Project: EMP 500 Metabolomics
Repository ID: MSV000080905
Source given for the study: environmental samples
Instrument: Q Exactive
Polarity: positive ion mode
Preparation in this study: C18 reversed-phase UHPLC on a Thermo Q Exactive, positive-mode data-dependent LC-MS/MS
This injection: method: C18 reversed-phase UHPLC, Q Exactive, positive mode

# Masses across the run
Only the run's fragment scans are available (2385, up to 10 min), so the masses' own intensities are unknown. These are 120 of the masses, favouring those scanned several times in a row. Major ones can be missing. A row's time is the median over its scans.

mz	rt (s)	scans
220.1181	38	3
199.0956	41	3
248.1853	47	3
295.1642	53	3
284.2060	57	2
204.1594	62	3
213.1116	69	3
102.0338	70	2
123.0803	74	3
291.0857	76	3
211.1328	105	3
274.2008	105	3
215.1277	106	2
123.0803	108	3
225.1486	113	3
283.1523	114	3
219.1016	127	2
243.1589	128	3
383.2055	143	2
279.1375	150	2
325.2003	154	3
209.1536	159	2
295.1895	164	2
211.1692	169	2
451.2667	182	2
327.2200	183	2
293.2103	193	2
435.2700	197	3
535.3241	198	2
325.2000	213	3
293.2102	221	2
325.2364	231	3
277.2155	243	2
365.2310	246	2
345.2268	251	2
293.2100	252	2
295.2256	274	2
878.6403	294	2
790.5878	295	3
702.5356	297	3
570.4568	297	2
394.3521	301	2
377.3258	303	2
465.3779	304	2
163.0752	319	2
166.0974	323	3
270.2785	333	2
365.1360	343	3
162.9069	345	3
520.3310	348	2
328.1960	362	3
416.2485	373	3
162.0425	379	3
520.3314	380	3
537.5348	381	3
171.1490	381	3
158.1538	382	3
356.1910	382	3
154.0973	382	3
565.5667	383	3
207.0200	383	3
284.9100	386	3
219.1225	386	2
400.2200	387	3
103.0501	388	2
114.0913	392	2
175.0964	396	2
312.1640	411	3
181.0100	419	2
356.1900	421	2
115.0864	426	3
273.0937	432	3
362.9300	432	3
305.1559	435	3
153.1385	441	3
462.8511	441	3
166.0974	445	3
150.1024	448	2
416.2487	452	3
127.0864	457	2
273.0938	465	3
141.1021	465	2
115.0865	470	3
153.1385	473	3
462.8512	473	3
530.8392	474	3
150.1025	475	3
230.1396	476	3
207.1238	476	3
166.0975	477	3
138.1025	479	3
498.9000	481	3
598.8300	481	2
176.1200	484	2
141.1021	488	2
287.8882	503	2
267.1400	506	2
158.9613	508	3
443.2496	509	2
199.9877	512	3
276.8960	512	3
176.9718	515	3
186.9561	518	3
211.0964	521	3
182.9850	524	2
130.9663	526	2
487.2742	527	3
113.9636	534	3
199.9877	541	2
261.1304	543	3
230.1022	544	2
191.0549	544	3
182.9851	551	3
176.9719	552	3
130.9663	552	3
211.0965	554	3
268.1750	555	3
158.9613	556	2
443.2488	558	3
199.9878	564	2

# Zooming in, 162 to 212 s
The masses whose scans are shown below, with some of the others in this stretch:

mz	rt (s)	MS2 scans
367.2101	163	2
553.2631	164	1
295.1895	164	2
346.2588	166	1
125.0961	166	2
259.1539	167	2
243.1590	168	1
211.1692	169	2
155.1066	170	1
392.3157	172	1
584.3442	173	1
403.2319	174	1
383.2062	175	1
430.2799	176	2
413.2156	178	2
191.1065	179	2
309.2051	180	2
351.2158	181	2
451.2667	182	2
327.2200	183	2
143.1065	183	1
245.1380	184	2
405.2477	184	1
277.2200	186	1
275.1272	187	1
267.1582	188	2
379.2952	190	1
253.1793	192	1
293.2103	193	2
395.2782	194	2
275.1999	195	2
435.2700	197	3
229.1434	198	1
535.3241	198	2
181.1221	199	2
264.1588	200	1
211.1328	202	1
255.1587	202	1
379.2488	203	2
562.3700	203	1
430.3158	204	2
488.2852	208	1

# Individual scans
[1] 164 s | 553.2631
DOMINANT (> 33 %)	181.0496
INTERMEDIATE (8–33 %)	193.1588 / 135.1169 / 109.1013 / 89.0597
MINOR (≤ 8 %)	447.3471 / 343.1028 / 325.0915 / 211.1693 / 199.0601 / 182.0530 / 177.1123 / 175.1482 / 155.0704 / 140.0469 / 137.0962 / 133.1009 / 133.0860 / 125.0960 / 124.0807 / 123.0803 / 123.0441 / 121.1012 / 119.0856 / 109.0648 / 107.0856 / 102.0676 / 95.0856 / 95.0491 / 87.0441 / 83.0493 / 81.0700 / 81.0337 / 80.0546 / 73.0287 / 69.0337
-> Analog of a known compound (CC1=C(CCC(C)OC2OC(COC(=O)c3cc(O)c(O)c(O)c3)C(O)C(O)C2O)C(C)(C)CC(=O)C1); mass difference +28.0313, +C2H4. Formula C28H40O11, [M+H]+. The link is tentative.
Peak assignments:
  m/z 343.1028 C15H19O9+
  m/z 325.0915 C15H17O8+
  m/z 211.1693 C13H23O2+
  m/z 199.0601 C9H11O5+
  m/z 193.1588 C13H21O+
  m/z 181.0496 C9H9O4+
  m/z 175.1482 C13H19+
  m/z 155.0704 C8H11O3+
  m/z 137.0962 C9H13O+
  m/z 135.1169 C10H15+
  m/z 133.1009 C10H13+
  m/z 123.0803 C8H11O+
  m/z 121.1012 C9H13+
  m/z 119.0856 C9H11+
  m/z 109.1013 C8H13+
  m/z 109.0648 C7H9O+
  m/z 107.0856 C8H11+
  m/z 95.0856 C7H11+
  m/z 83.0493 C5H7O+
  m/z 81.0700 C6H9+
  m/z 81.0337 C5H5O+

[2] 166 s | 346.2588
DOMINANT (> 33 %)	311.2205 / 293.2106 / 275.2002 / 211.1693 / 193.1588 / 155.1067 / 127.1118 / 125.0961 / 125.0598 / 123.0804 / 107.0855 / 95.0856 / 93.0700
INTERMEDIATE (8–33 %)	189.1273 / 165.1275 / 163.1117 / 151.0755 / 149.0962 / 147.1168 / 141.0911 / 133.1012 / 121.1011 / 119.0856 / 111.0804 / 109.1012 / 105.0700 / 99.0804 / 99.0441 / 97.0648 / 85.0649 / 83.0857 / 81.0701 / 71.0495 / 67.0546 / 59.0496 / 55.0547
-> Best ion formula, uncertain: C18H36NO5+.
Peak assignments:
  m/z 311.2205 C18H31O4+ loss of H2O + NH3
  m/z 293.2106 C18H29O3+ loss of 2 H2O + NH3
  m/z 275.2002 C18H27O2+
  m/z 211.1693 C13H23O2+ loss of C5H13NO3
  m/z 189.1273 C13H17O+
  m/z 165.1275 C11H17O+
  m/z 163.1117 C11H15O+
  m/z 155.1067 C9H15O2+ loss of C9H21NO3
  m/z 151.0755 C9H11O2+
  m/z 149.0962 C10H13O+
  m/z 147.1168 C11H15+
  m/z 141.0911 C8H13O2+
  m/z 133.1012 C10H13+
  m/z 127.1118 C8H15O+
  m/z 125.0961 C8H13O+
  m/z 125.0598 C7H9O2+
  m/z 123.0804 C8H11O+
  m/z 121.1011 C9H13+
  m/z 119.0856 C9H11+
  m/z 111.0804 C7H11O+
  m/z 109.1012 C8H13+
  m/z 107.0855 C8H11+
  m/z 105.0700 C8H9+
  m/z 99.0804 C6H11O+
  m/z 99.0441 C5H7O2+
  m/z 97.0648 C6H9O+
  m/z 95.0856 C7H11+
  m/z 93.0700 C7H9+
  m/z 85.0649 C5H9O+
  m/z 83.0857 C6H11+
  m/z 81.0701 C6H9+
  m/z 71.0495 C4H7O+
  m/z 67.0546 C5H7+
  m/z 59.0496 C3H7O+
  m/z 55.0547 C4H7+

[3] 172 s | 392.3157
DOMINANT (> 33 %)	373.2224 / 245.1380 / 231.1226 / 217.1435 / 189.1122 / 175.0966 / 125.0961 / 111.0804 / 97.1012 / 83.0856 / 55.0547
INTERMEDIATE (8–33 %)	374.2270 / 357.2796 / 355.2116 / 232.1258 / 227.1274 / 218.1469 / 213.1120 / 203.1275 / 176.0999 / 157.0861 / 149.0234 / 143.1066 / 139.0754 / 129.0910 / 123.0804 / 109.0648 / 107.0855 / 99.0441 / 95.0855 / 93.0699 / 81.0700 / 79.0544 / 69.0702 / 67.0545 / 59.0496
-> Best ion formula, uncertain: C24H42NO3+.
Peak assignments:
  m/z 357.2796 C24H37O2+ loss of H2O + NH3
  m/z 157.0861 C8H13O3+
  m/z 149.0234 C8H5O3+
  m/z 143.1066 C8H15O2+
  m/z 139.0754 C8H11O2+
  m/z 129.0910 C7H13O2+
  m/z 125.0961 C8H13O+
  m/z 123.0804 C8H11O+
  m/z 111.0804 C7H11O+
  m/z 109.0648 C7H9O+
  m/z 107.0855 C8H11+
  m/z 99.0441 C5H7O2+
  m/z 97.1012 C7H13+
  m/z 95.0855 C7H11+
  m/z 93.0699 C7H9+
  m/z 83.0856 C6H11+
  m/z 81.0700 C6H9+
  m/z 79.0544 C6H7+
  m/z 69.0702 C5H9+
  m/z 67.0545 C5H7+
  m/z 59.0496 C3H7O+
  m/z 55.0547 C4H7+

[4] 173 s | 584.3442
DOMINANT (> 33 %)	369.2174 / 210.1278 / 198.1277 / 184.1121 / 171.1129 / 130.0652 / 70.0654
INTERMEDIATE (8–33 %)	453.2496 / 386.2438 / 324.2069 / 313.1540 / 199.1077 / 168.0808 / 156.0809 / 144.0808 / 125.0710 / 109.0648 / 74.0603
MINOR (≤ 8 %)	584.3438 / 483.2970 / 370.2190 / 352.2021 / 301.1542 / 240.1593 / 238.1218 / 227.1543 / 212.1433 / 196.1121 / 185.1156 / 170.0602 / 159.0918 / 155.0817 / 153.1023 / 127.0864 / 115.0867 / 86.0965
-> Likely formula C31H45N5O6 ([M+H]+, ion C31H46N5O6+).
Peak assignments:
  m/z 584.3438 C31H46N5O6+ (precursor)
  m/z 483.2970 C27H39N4O4+ loss of C4H7NO2
  m/z 453.2496 C25H33N4O4+ loss of C6H13NO2
  m/z 386.2438 C22H32N3O3+ loss of C9H14N2O3
  m/z 369.2174 C22H29N2O3+
  m/z 352.2021 C21H26N3O2+
  m/z 324.2069 C20H26N3O+
  m/z 313.1540 C18H21N2O3+
  m/z 301.1542 C17H21N2O3+
  m/z 240.1593 C13H22NO3+
  m/z 238.1218 C16H16NO+
  m/z 227.1543 C15H19N2+
  m/z 212.1433 C15H18N+
  m/z 210.1278 C15H16N+
  m/z 199.1077 C9H15N2O3+
  m/z 198.1277 C14H16N+
  m/z 196.1121 C14H14N+
  m/z 184.1121 C13H14N+
  m/z 171.1129 C8H15N2O2+
  m/z 170.0602 C11H8NO+
  m/z 168.0808 C12H10N+
  m/z 159.0918 C10H11N2+
  m/z 156.0809 C11H10N+
  m/z 155.0817 C7H11N2O2+
  m/z 153.1023 C8H13N2O+
  m/z 144.0808 C10H10N+
  m/z 130.0652 C9H8N+
  m/z 127.0864 C6H11N2O+
  m/z 125.0710 C6H9N2O+
  m/z 115.0867 C5H11N2O+
  m/z 109.0648 C7H9O+
  m/z 86.0965 C5H12N+
  m/z 74.0603 C3H8NO+
  m/z 70.0654 C4H8N+

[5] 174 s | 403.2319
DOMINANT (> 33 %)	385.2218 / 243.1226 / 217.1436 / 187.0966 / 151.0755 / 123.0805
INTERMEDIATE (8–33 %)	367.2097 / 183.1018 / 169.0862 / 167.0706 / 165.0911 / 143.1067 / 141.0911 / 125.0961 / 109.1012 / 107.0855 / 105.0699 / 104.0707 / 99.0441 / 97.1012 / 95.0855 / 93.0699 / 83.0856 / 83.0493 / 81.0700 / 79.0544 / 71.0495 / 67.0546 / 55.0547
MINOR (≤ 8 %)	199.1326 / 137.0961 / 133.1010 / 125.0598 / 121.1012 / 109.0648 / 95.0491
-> Ion C20H35O8+; neutral C20H34O8, RDBE 4; structure open.
Peak assignments:
  m/z 385.2218 C20H33O7+ loss of H2O
  m/z 367.2097 C20H31O6+ loss of 2 H2O
  m/z 243.1226 C12H19O5+ loss of C8H16O3
  m/z 217.1436 C11H21O4+ loss of C9H14O4
  m/z 199.1326 C11H19O3+
  m/z 187.0966 C9H15O4+
  m/z 183.1018 C10H15O3+
  m/z 169.0862 C9H13O3+
  m/z 167.0706 C9H11O3+
  m/z 165.0911 C10H13O2+
  m/z 151.0755 C9H11O2+
  m/z 143.1067 C8H15O2+
  m/z 141.0911 C8H13O2+
  m/z 137.0961 C9H13O+
  m/z 133.1010 C10H13+
  m/z 125.0961 C8H13O+
  m/z 125.0598 C7H9O2+
  m/z 123.0805 C8H11O+
  m/z 121.1012 C9H13+
  m/z 109.1012 C8H13+
  m/z 109.0648 C7H9O+
  m/z 107.0855 C8H11+
  m/z 105.0699 C8H9+
  m/z 99.0441 C5H7O2+
  m/z 97.1012 C7H13+
  m/z 95.0855 C7H11+
  m/z 95.0491 C6H7O+
  m/z 93.0699 C7H9+
  m/z 83.0856 C6H11+
  m/z 83.0493 C5H7O+
  m/z 81.0700 C6H9+
  m/z 79.0544 C6H7+
  m/z 71.0495 C4H7O+
  m/z 67.0546 C5H7+
  m/z 55.0547 C4H7+

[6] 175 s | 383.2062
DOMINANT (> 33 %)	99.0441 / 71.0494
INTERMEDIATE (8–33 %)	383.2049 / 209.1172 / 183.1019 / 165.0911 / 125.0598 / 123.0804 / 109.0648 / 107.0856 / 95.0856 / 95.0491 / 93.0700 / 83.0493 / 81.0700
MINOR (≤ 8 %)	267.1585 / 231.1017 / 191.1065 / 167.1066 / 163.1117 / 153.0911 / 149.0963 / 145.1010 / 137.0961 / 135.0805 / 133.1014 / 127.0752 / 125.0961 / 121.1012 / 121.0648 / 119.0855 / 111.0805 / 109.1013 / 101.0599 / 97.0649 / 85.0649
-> Ion formula C20H31O7+; adduct and structure open. This ion alone may not settle the call.
Peak assignments:
  m/z 383.2049 C20H31O7+ (precursor)
  m/z 267.1585 C15H23O4+ loss of C5H8O3
  m/z 209.1172 C12H17O3+ loss of C8H14O4
  m/z 191.1065 C12H15O2+ loss of C8H16O5
  m/z 183.1019 C10H15O3+
  m/z 167.1066 C10H15O2+
  m/z 165.0911 C10H13O2+
  m/z 163.1117 C11H15O+
  m/z 153.0911 C9H13O2+
  m/z 149.0963 C10H13O+
  m/z 145.1010 C11H13+
  m/z 137.0961 C9H13O+
  m/z 135.0805 C9H11O+
  m/z 133.1014 C10H13+
  m/z 127.0752 C7H11O2+
  m/z 125.0961 C8H13O+
  m/z 125.0598 C7H9O2+
  m/z 123.0804 C8H11O+
  m/z 121.1012 C9H13+
  m/z 121.0648 C8H9O+
  m/z 119.0855 C9H11+
  m/z 111.0805 C7H11O+
  m/z 109.1013 C8H13+
  m/z 109.0648 C7H9O+
  m/z 107.0856 C8H11+
  m/z 101.0599 C5H9O2+
  m/z 99.0441 C5H7O2+
  m/z 97.0649 C6H9O+
  m/z 95.0856 C7H11+
  m/z 95.0491 C6H7O+
  m/z 93.0700 C7H9+
  m/z 85.0649 C5H9O+
  m/z 83.0493 C5H7O+
  m/z 81.0700 C6H9+
  m/z 71.0494 C4H7O+

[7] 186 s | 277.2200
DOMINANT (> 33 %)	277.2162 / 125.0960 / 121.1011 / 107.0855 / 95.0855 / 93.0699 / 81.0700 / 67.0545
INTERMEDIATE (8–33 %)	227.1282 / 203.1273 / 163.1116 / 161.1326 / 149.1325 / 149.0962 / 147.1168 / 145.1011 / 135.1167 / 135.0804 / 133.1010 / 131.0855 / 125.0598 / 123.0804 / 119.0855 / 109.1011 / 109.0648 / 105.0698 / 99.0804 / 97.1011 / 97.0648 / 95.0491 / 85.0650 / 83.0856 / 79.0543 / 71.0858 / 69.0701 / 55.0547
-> Low-mass fragments fit 71.0858 C5H11+, 69.0701 C5H9+, 67.0545 C5H7+, 55.0547 C4H7+. No formula scored well. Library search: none.

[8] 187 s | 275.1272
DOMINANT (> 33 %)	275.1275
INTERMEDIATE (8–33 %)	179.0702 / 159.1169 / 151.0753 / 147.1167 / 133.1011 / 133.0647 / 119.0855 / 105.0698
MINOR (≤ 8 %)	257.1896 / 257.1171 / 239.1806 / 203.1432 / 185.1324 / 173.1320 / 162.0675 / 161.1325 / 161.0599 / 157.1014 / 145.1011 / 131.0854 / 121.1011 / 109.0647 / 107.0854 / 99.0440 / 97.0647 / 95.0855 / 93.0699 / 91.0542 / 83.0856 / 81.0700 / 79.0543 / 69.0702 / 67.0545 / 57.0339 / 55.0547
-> Ion formula C16H19O4+; adduct and structure open.
Peak assignments:
  m/z 275.1275 C16H19O4+ (precursor)
  m/z 257.1171 C16H17O3+ loss of H2O
  m/z 203.1432 C14H19O+ loss of C2O3
  m/z 185.1324 C14H17+ loss of C2H2O4
  m/z 179.0702 C10H11O3+ loss of C6H8O
  m/z 173.1320 C13H17+ loss of C3H2O4
  m/z 162.0675 C10H10O2+•
  m/z 161.1325 C12H17+ loss of C4H2O4
  m/z 161.0599 C10H9O2+ loss of C6H10O2
  m/z 159.1169 C12H15+ loss of C4H4O4
  m/z 157.1014 C12H13+ loss of C4H6O4
  m/z 151.0753 C9H11O2+ loss of C7H8O2
  m/z 147.1167 C11H15+ loss of C5H4O4
  m/z 145.1011 C11H13+ loss of C5H6O4
  m/z 133.1011 C10H13+ loss of C6H6O4
  m/z 133.0647 C9H9O+ loss of C7H10O3
  m/z 131.0854 C10H11+ loss of C6H8O4
  m/z 121.1011 C9H13+ loss of C7H6O4
  m/z 119.0855 C9H11+ loss of C7H8O4
  m/z 109.0647 C7H9O+ loss of C9H10O3
  m/z 107.0854 C8H11+ loss of C8H8O4
  m/z 105.0698 C8H9+ loss of C8H10O4
  m/z 99.0440 C5H7O2+ loss of C11H12O2
  m/z 97.0647 C6H9O+ loss of C10H10O3
  m/z 95.0855 C7H11+ loss of C9H8O4
  m/z 93.0699 C7H9+ loss of C9H10O4
  m/z 91.0542 C7H7+ loss of C9H12O4
  m/z 83.0856 C6H11+ loss of C10H8O4
  m/z 81.0700 C6H9+ loss of C10H10O4
  m/z 79.0543 C6H7+ loss of C10H12O4
  m/z 69.0702 C5H9+
  m/z 67.0545 C5H7+
  m/z 57.0339 C3H5O+
  m/z 55.0547 C4H7+

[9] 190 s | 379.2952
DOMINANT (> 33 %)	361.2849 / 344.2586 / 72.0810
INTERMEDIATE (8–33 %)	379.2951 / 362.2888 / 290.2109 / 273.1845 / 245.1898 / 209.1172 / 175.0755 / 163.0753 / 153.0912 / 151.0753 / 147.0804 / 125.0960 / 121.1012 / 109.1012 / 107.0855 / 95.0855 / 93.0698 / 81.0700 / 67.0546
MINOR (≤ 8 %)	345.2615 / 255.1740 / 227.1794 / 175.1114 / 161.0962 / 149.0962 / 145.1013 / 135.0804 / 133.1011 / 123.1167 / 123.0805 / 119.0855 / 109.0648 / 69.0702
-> Likely formula C22H38N2O3 ([M+H]+, ion C22H39N2O3+).
Peak assignments:
  m/z 379.2951 C22H39N2O3+ (precursor)
  m/z 361.2849 C22H37N2O2+ loss of H2O
  m/z 344.2586 C22H34NO2+ loss of H2O + NH3
  m/z 290.2109 C18H28NO2+ loss of C4H11NO
  m/z 245.1898 C17H25O+ loss of C5H14N2O2
  m/z 209.1172 C12H17O3+ loss of C10H22N2
  m/z 175.1114 C12H15O+
  m/z 175.0755 C11H11O2+
  m/z 163.0753 C10H11O2+
  m/z 161.0962 C11H13O+
  m/z 153.0912 C9H13O2+
  m/z 151.0753 C9H11O2+
  m/z 149.0962 C10H13O+
  m/z 147.0804 C10H11O+
  m/z 145.1013 C11H13+
  m/z 135.0804 C9H11O+
  m/z 133.1011 C10H13+
  m/z 125.0960 C8H13O+
  m/z 123.1167 C9H15+
  m/z 123.0805 C8H11O+
  m/z 121.1012 C9H13+
  m/z 119.0855 C9H11+
  m/z 109.1012 C8H13+
  m/z 109.0648 C7H9O+
  m/z 107.0855 C8H11+
  m/z 95.0855 C7H11+
  m/z 93.0698 C7H9+
  m/z 81.0700 C6H9+
  m/z 72.0810 C4H10N+
  m/z 69.0702 C5H9+
  m/z 67.0546 C5H7+

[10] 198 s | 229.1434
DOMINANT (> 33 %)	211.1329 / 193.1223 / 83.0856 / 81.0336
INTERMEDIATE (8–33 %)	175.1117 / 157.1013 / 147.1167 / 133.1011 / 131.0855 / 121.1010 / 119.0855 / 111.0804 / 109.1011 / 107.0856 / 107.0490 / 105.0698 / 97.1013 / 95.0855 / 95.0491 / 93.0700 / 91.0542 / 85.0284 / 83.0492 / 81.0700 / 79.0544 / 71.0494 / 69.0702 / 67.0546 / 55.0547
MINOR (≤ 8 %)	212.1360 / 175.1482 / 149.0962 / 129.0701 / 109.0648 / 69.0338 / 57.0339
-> Ion formula C12H21O4+; adduct and structure open.
Peak assignments:
  m/z 211.1329 C12H19O3+ loss of H2O
  m/z 193.1223 C12H17O2+ loss of 2 H2O
  m/z 175.1117 C12H15O+ loss of 3 H2O
  m/z 157.1013 C12H13+
  m/z 149.0962 C10H13O+
  m/z 147.1167 C11H15+
  m/z 133.1011 C10H13+
  m/z 131.0855 C10H11+
  m/z 129.0701 C10H9+
  m/z 121.1010 C9H13+ loss of C3H8O4
  m/z 119.0855 C9H11+
  m/z 111.0804 C7H11O+ loss of C5H10O3
  m/z 109.1011 C8H13+ loss of C4H8O4
  m/z 109.0648 C7H9O+ loss of C5H12O3
  m/z 107.0856 C8H11+ loss of C4H10O4
  m/z 107.0490 C7H7O+
  m/z 105.0698 C8H9+
  m/z 97.1013 C7H13+ loss of C5H8O4
  m/z 95.0855 C7H11+ loss of C5H10O4
  m/z 95.0491 C6H7O+ loss of C6H14O3
  m/z 93.0700 C7H9+ loss of C5H12O4
  m/z 91.0542 C7H7+
  m/z 85.0284 C4H5O2+ loss of C8H16O2
  m/z 83.0856 C6H11+ loss of C6H10O4
  m/z 83.0492 C5H7O+ loss of C7H14O3
  m/z 81.0700 C6H9+ loss of C6H12O4
  m/z 81.0336 C5H5O+ loss of C7H16O3
  m/z 79.0544 C6H7+ loss of C6H14O4
  m/z 71.0494 C4H7O+ loss of C8H14O3
  m/z 69.0702 C5H9+ loss of C7H12O4
  m/z 69.0338 C4H5O+ loss of C8H16O3
  m/z 67.0546 C5H7+ loss of C7H14O4
  m/z 57.0339 C3H5O+ loss of C9H16O3
  m/z 55.0547 C4H7+ loss of C8H14O4

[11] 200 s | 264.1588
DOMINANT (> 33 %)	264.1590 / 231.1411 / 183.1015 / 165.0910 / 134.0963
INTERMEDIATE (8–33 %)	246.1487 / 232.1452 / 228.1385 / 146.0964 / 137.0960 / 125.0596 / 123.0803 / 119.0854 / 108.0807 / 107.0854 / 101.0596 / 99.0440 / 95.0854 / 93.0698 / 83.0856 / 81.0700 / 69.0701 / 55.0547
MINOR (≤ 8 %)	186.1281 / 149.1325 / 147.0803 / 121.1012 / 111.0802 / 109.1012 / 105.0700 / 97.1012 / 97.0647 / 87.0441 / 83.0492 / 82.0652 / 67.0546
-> Likely formula C15H21NO3 ([M+H]+, ion C15H22NO3+).
Peak assignments:
  m/z 264.1590 C15H22NO3+ (precursor)
  m/z 246.1487 C15H20NO2+ loss of H2O
  m/z 228.1385 C15H18NO+ loss of 2 H2O
  m/z 186.1281 C13H16N+ loss of C2H6O3
  m/z 183.1015 C10H15O3+ loss of C5H7N
  m/z 165.0910 C10H13O2+ loss of C5H9NO
  m/z 149.1325 C11H17+ loss of C4H5NO3
  m/z 147.0803 C10H11O+ loss of C5H11NO2
  m/z 146.0964 C10H12N+ loss of C5H10O3
  m/z 137.0960 C9H13O+ loss of C6H9NO2
  m/z 134.0963 C9H12N+ loss of C6H10O3
  m/z 125.0596 C7H9O2+ loss of C8H13NO
  m/z 123.0803 C8H11O+ loss of C7H11NO2
  m/z 121.1012 C9H13+ loss of C6H9NO3
  m/z 119.0854 C9H11+ loss of C6H11NO3
  m/z 111.0802 C7H11O+ loss of C8H11NO2
  m/z 109.1012 C8H13+ loss of C7H9NO3
  m/z 108.0807 C7H10N+ loss of C8H12O3
  m/z 107.0854 C8H11+ loss of C7H11NO3
  m/z 105.0700 C8H9+ loss of C7H13NO3
  m/z 101.0596 C5H9O2+ loss of C10H13NO
  m/z 99.0440 C5H7O2+ loss of C10H15NO
  m/z 97.1012 C7H13+ loss of C8H9NO3
  m/z 97.0647 C6H9O+ loss of C9H13NO2
  m/z 95.0854 C7H11+ loss of C8H11NO3
  m/z 93.0698 C7H9+ loss of C8H13NO3
  m/z 87.0441 C4H7O2+ loss of C11H15NO
  m/z 83.0856 C6H11+ loss of C9H11NO3
  m/z 83.0492 C5H7O+ loss of C10H15NO2
  m/z 82.0652 C5H8N+ loss of C10H14O3
  m/z 81.0700 C6H9+ loss of C9H13NO3
  m/z 69.0701 C5H9+ loss of C10H13NO3
  m/z 67.0546 C5H7+ loss of C10H15NO3
  m/z 55.0547 C4H7+

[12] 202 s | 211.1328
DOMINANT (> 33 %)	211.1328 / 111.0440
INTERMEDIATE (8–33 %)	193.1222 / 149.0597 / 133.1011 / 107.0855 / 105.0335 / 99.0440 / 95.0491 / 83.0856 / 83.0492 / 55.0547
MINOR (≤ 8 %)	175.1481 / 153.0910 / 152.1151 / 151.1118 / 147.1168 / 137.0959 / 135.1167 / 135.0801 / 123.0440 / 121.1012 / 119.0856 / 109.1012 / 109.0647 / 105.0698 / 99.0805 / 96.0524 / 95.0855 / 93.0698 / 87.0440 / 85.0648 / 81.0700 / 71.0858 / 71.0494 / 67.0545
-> Ion formula C12H19O3+; adduct and structure open.
Peak assignments:
  m/z 211.1328 C12H19O3+ (precursor)
  m/z 193.1222 C12H17O2+ loss of H2O
  m/z 153.0910 C9H13O2+ loss of C3H6O
  m/z 151.1118 C10H15O+ loss of C2H4O2
  m/z 149.0597 C9H9O2+
  m/z 135.1167 C10H15+ loss of C2H4O3
  m/z 133.1011 C10H13+ loss of C2H6O3
  m/z 111.0440 C6H7O2+ loss of C6H12O
  m/z 109.1012 C8H13+ loss of C4H6O3
  m/z 107.0855 C8H11+ loss of C4H8O3
  m/z 105.0698 C8H9+ loss of C4H10O3
  m/z 105.0335 C7H5O+
  m/z 99.0440 C5H7O2+ loss of C7H12O
  m/z 95.0855 C7H11+ loss of C5H8O3
  m/z 95.0491 C6H7O+ loss of C6H12O2
  m/z 93.0698 C7H9+ loss of C5H10O3
  m/z 83.0856 C6H11+ loss of C6H8O3
  m/z 83.0492 C5H7O+ loss of C7H12O2
  m/z 81.0700 C6H9+ loss of C6H10O3
  m/z 71.0858 C5H11+ loss of C7H8O3
  m/z 71.0494 C4H7O+ loss of C8H12O2
  m/z 55.0547 C4H7+ loss of C8H12O3

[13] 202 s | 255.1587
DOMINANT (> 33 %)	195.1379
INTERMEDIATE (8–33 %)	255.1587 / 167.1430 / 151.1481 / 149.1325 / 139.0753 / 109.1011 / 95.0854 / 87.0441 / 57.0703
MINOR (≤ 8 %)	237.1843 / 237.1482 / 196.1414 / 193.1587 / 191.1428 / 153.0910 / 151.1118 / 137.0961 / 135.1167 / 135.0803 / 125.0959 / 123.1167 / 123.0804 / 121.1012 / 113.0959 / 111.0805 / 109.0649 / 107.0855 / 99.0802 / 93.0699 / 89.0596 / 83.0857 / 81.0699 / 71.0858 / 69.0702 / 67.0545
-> Ion formula C14H23O4+; adduct and structure open.
Peak assignments:
  m/z 255.1587 C14H23O4+ (precursor)
  m/z 195.1379 C12H19O2+ loss of C2H4O2
  m/z 191.1428 C13H19O+ loss of CH2O2 + H2O
  m/z 167.1430 C11H19O+ loss of C3H4O3
  m/z 151.1481 C11H19+ loss of C3H4O4
  m/z 149.1325 C11H17+ loss of C3H6O4
  m/z 139.0753 C8H11O2+ loss of C6H12O2
  m/z 137.0961 C9H13O+ loss of C5H10O3
  m/z 135.0803 C9H11O+ loss of C5H12O3
  m/z 125.0959 C8H13O+ loss of C6H10O3
  m/z 111.0805 C7H11O+ loss of C7H12O3
  m/z 109.1011 C8H13+ loss of C6H10O4
  m/z 107.0855 C8H11+ loss of C6H12O4
  m/z 95.0854 C7H11+ loss of C7H12O4
  m/z 87.0441 C4H7O2+ loss of C10H16O2
  m/z 57.0703 C4H9+ loss of C10H14O4

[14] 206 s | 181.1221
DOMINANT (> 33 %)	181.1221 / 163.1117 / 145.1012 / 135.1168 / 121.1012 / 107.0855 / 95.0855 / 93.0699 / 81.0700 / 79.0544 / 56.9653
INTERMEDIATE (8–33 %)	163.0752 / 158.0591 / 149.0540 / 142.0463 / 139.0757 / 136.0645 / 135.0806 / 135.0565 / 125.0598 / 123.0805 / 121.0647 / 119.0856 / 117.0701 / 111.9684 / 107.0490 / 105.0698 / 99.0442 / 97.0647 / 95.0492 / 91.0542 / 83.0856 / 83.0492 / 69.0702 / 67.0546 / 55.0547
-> Ion formula C11H17O2+; adduct and structure open.
Peak assignments:
  m/z 181.1221 C11H17O2+ (precursor)
  m/z 163.1117 C11H15O+ loss of H2O
  m/z 145.1012 C11H13+ loss of 2 H2O
  m/z 139.0757 C8H11O2+ loss of C3H6
  m/z 135.1168 C10H15+ loss of CH2O2
  m/z 135.0806 C9H11O+ loss of C2H6O
  m/z 125.0598 C7H9O2+ loss of C4H8
  m/z 123.0805 C8H11O+ loss of C3H6O
  m/z 121.1012 C9H13+ loss of C2H4O2
  m/z 121.0647 C8H9O+ loss of C3H8O
  m/z 119.0856 C9H11+ loss of C2H6O2
  m/z 117.0701 C9H9+
  m/z 107.0855 C8H11+ loss of C3H6O2
  m/z 107.0490 C7H7O+ loss of C4H10O
  m/z 105.0698 C8H9+ loss of C3H8O2
  m/z 99.0442 C5H7O2+ loss of C6H10
  m/z 97.0647 C6H9O+ loss of C5H8O
  m/z 95.0855 C7H11+ loss of C4H6O2
  m/z 95.0492 C6H7O+ loss of C5H10O
  m/z 93.0699 C7H9+ loss of C4H8O2
  m/z 91.0542 C7H7+ loss of C4H10O2
  m/z 83.0856 C6H11+ loss of C5H6O2
  m/z 83.0492 C5H7O+ loss of C6H10O
  m/z 81.0700 C6H9+ loss of C5H8O2
  m/z 79.0544 C6H7+ loss of C5H10O2
  m/z 69.0702 C5H9+ loss of C6H8O2
  m/z 67.0546 C5H7+ loss of C6H10O2
  m/z 55.0547 C4H7+ loss of C7H10O2

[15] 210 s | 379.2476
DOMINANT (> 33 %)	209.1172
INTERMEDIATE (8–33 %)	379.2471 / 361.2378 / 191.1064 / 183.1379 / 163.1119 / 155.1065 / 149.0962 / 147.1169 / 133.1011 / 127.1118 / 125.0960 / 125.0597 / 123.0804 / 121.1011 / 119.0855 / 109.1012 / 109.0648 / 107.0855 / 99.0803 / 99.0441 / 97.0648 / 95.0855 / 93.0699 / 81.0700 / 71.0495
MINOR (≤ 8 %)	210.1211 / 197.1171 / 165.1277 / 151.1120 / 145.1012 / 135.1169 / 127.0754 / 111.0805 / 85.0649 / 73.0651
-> Ion formula C22H35O5+; adduct and structure open.
Peak assignments:
  m/z 379.2471 C22H35O5+ (precursor)
  m/z 361.2378 C22H33O4+ loss of H2O
  m/z 209.1172 C12H17O3+ loss of C10H18O2
  m/z 197.1171 C11H17O3+ loss of C11H18O2
  m/z 191.1064 C12H15O2+ loss of C10H20O3
  m/z 183.1379 C11H19O2+ loss of C11H16O3
  m/z 165.1277 C11H17O+
  m/z 163.1119 C11H15O+
  m/z 155.1065 C9H15O2+
  m/z 151.1120 C10H15O+
  m/z 149.0962 C10H13O+
  m/z 147.1169 C11H15+
  m/z 145.1012 C11H13+
  m/z 135.1169 C10H15+
  m/z 133.1011 C10H13+
  m/z 127.1118 C8H15O+
  m/z 127.0754 C7H11O2+
  m/z 125.0960 C8H13O+
  m/z 125.0597 C7H9O2+
  m/z 123.0804 C8H11O+
  m/z 121.1011 C9H13+
  m/z 119.0855 C9H11+
  m/z 111.0805 C7H11O+
  m/z 109.1012 C8H13+
  m/z 109.0648 C7H9O+
  m/z 107.0855 C8H11+
  m/z 99.0803 C6H11O+
  m/z 99.0441 C5H7O2+
  m/z 97.0648 C6H9O+
  m/z 95.0855 C7H11+
  m/z 93.0699 C7H9+
  m/z 85.0649 C5H9O+
  m/z 81.0700 C6H9+
  m/z 73.0651 C4H9O+
  m/z 71.0495 C4H7O+

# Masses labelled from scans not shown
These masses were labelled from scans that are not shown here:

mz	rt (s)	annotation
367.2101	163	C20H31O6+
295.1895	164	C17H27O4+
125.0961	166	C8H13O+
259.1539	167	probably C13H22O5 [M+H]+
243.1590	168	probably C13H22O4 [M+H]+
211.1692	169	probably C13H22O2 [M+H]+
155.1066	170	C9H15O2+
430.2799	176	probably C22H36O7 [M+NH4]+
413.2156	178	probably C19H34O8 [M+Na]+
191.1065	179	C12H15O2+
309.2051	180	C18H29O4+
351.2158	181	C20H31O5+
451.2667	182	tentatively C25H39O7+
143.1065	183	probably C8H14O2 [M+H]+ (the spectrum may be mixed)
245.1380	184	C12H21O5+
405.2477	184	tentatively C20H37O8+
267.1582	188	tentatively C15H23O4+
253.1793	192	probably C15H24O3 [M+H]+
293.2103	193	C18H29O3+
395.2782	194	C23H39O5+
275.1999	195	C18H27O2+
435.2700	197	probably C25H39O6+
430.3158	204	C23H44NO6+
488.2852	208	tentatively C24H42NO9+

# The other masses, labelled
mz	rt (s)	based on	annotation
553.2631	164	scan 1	probably C28H40O11 [M+H]+
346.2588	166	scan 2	tentatively C18H36NO5+
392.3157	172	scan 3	tentatively C24H42NO3+
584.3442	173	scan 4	probably C31H45N5O6 [M+H]+
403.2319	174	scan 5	C20H35O8+
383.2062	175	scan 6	probably C20H31O7+
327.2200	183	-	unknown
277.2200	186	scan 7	unknown
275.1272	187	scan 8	C16H19O4+
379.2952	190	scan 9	probably C22H38N2O3 [M+H]+
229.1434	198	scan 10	C12H21O4+
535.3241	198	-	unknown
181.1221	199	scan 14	C11H17O2+
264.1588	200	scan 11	probably C15H21NO3 [M+H]+
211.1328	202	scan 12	C12H19O3+
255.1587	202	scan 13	C14H23O4+
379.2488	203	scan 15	C22H35O5+
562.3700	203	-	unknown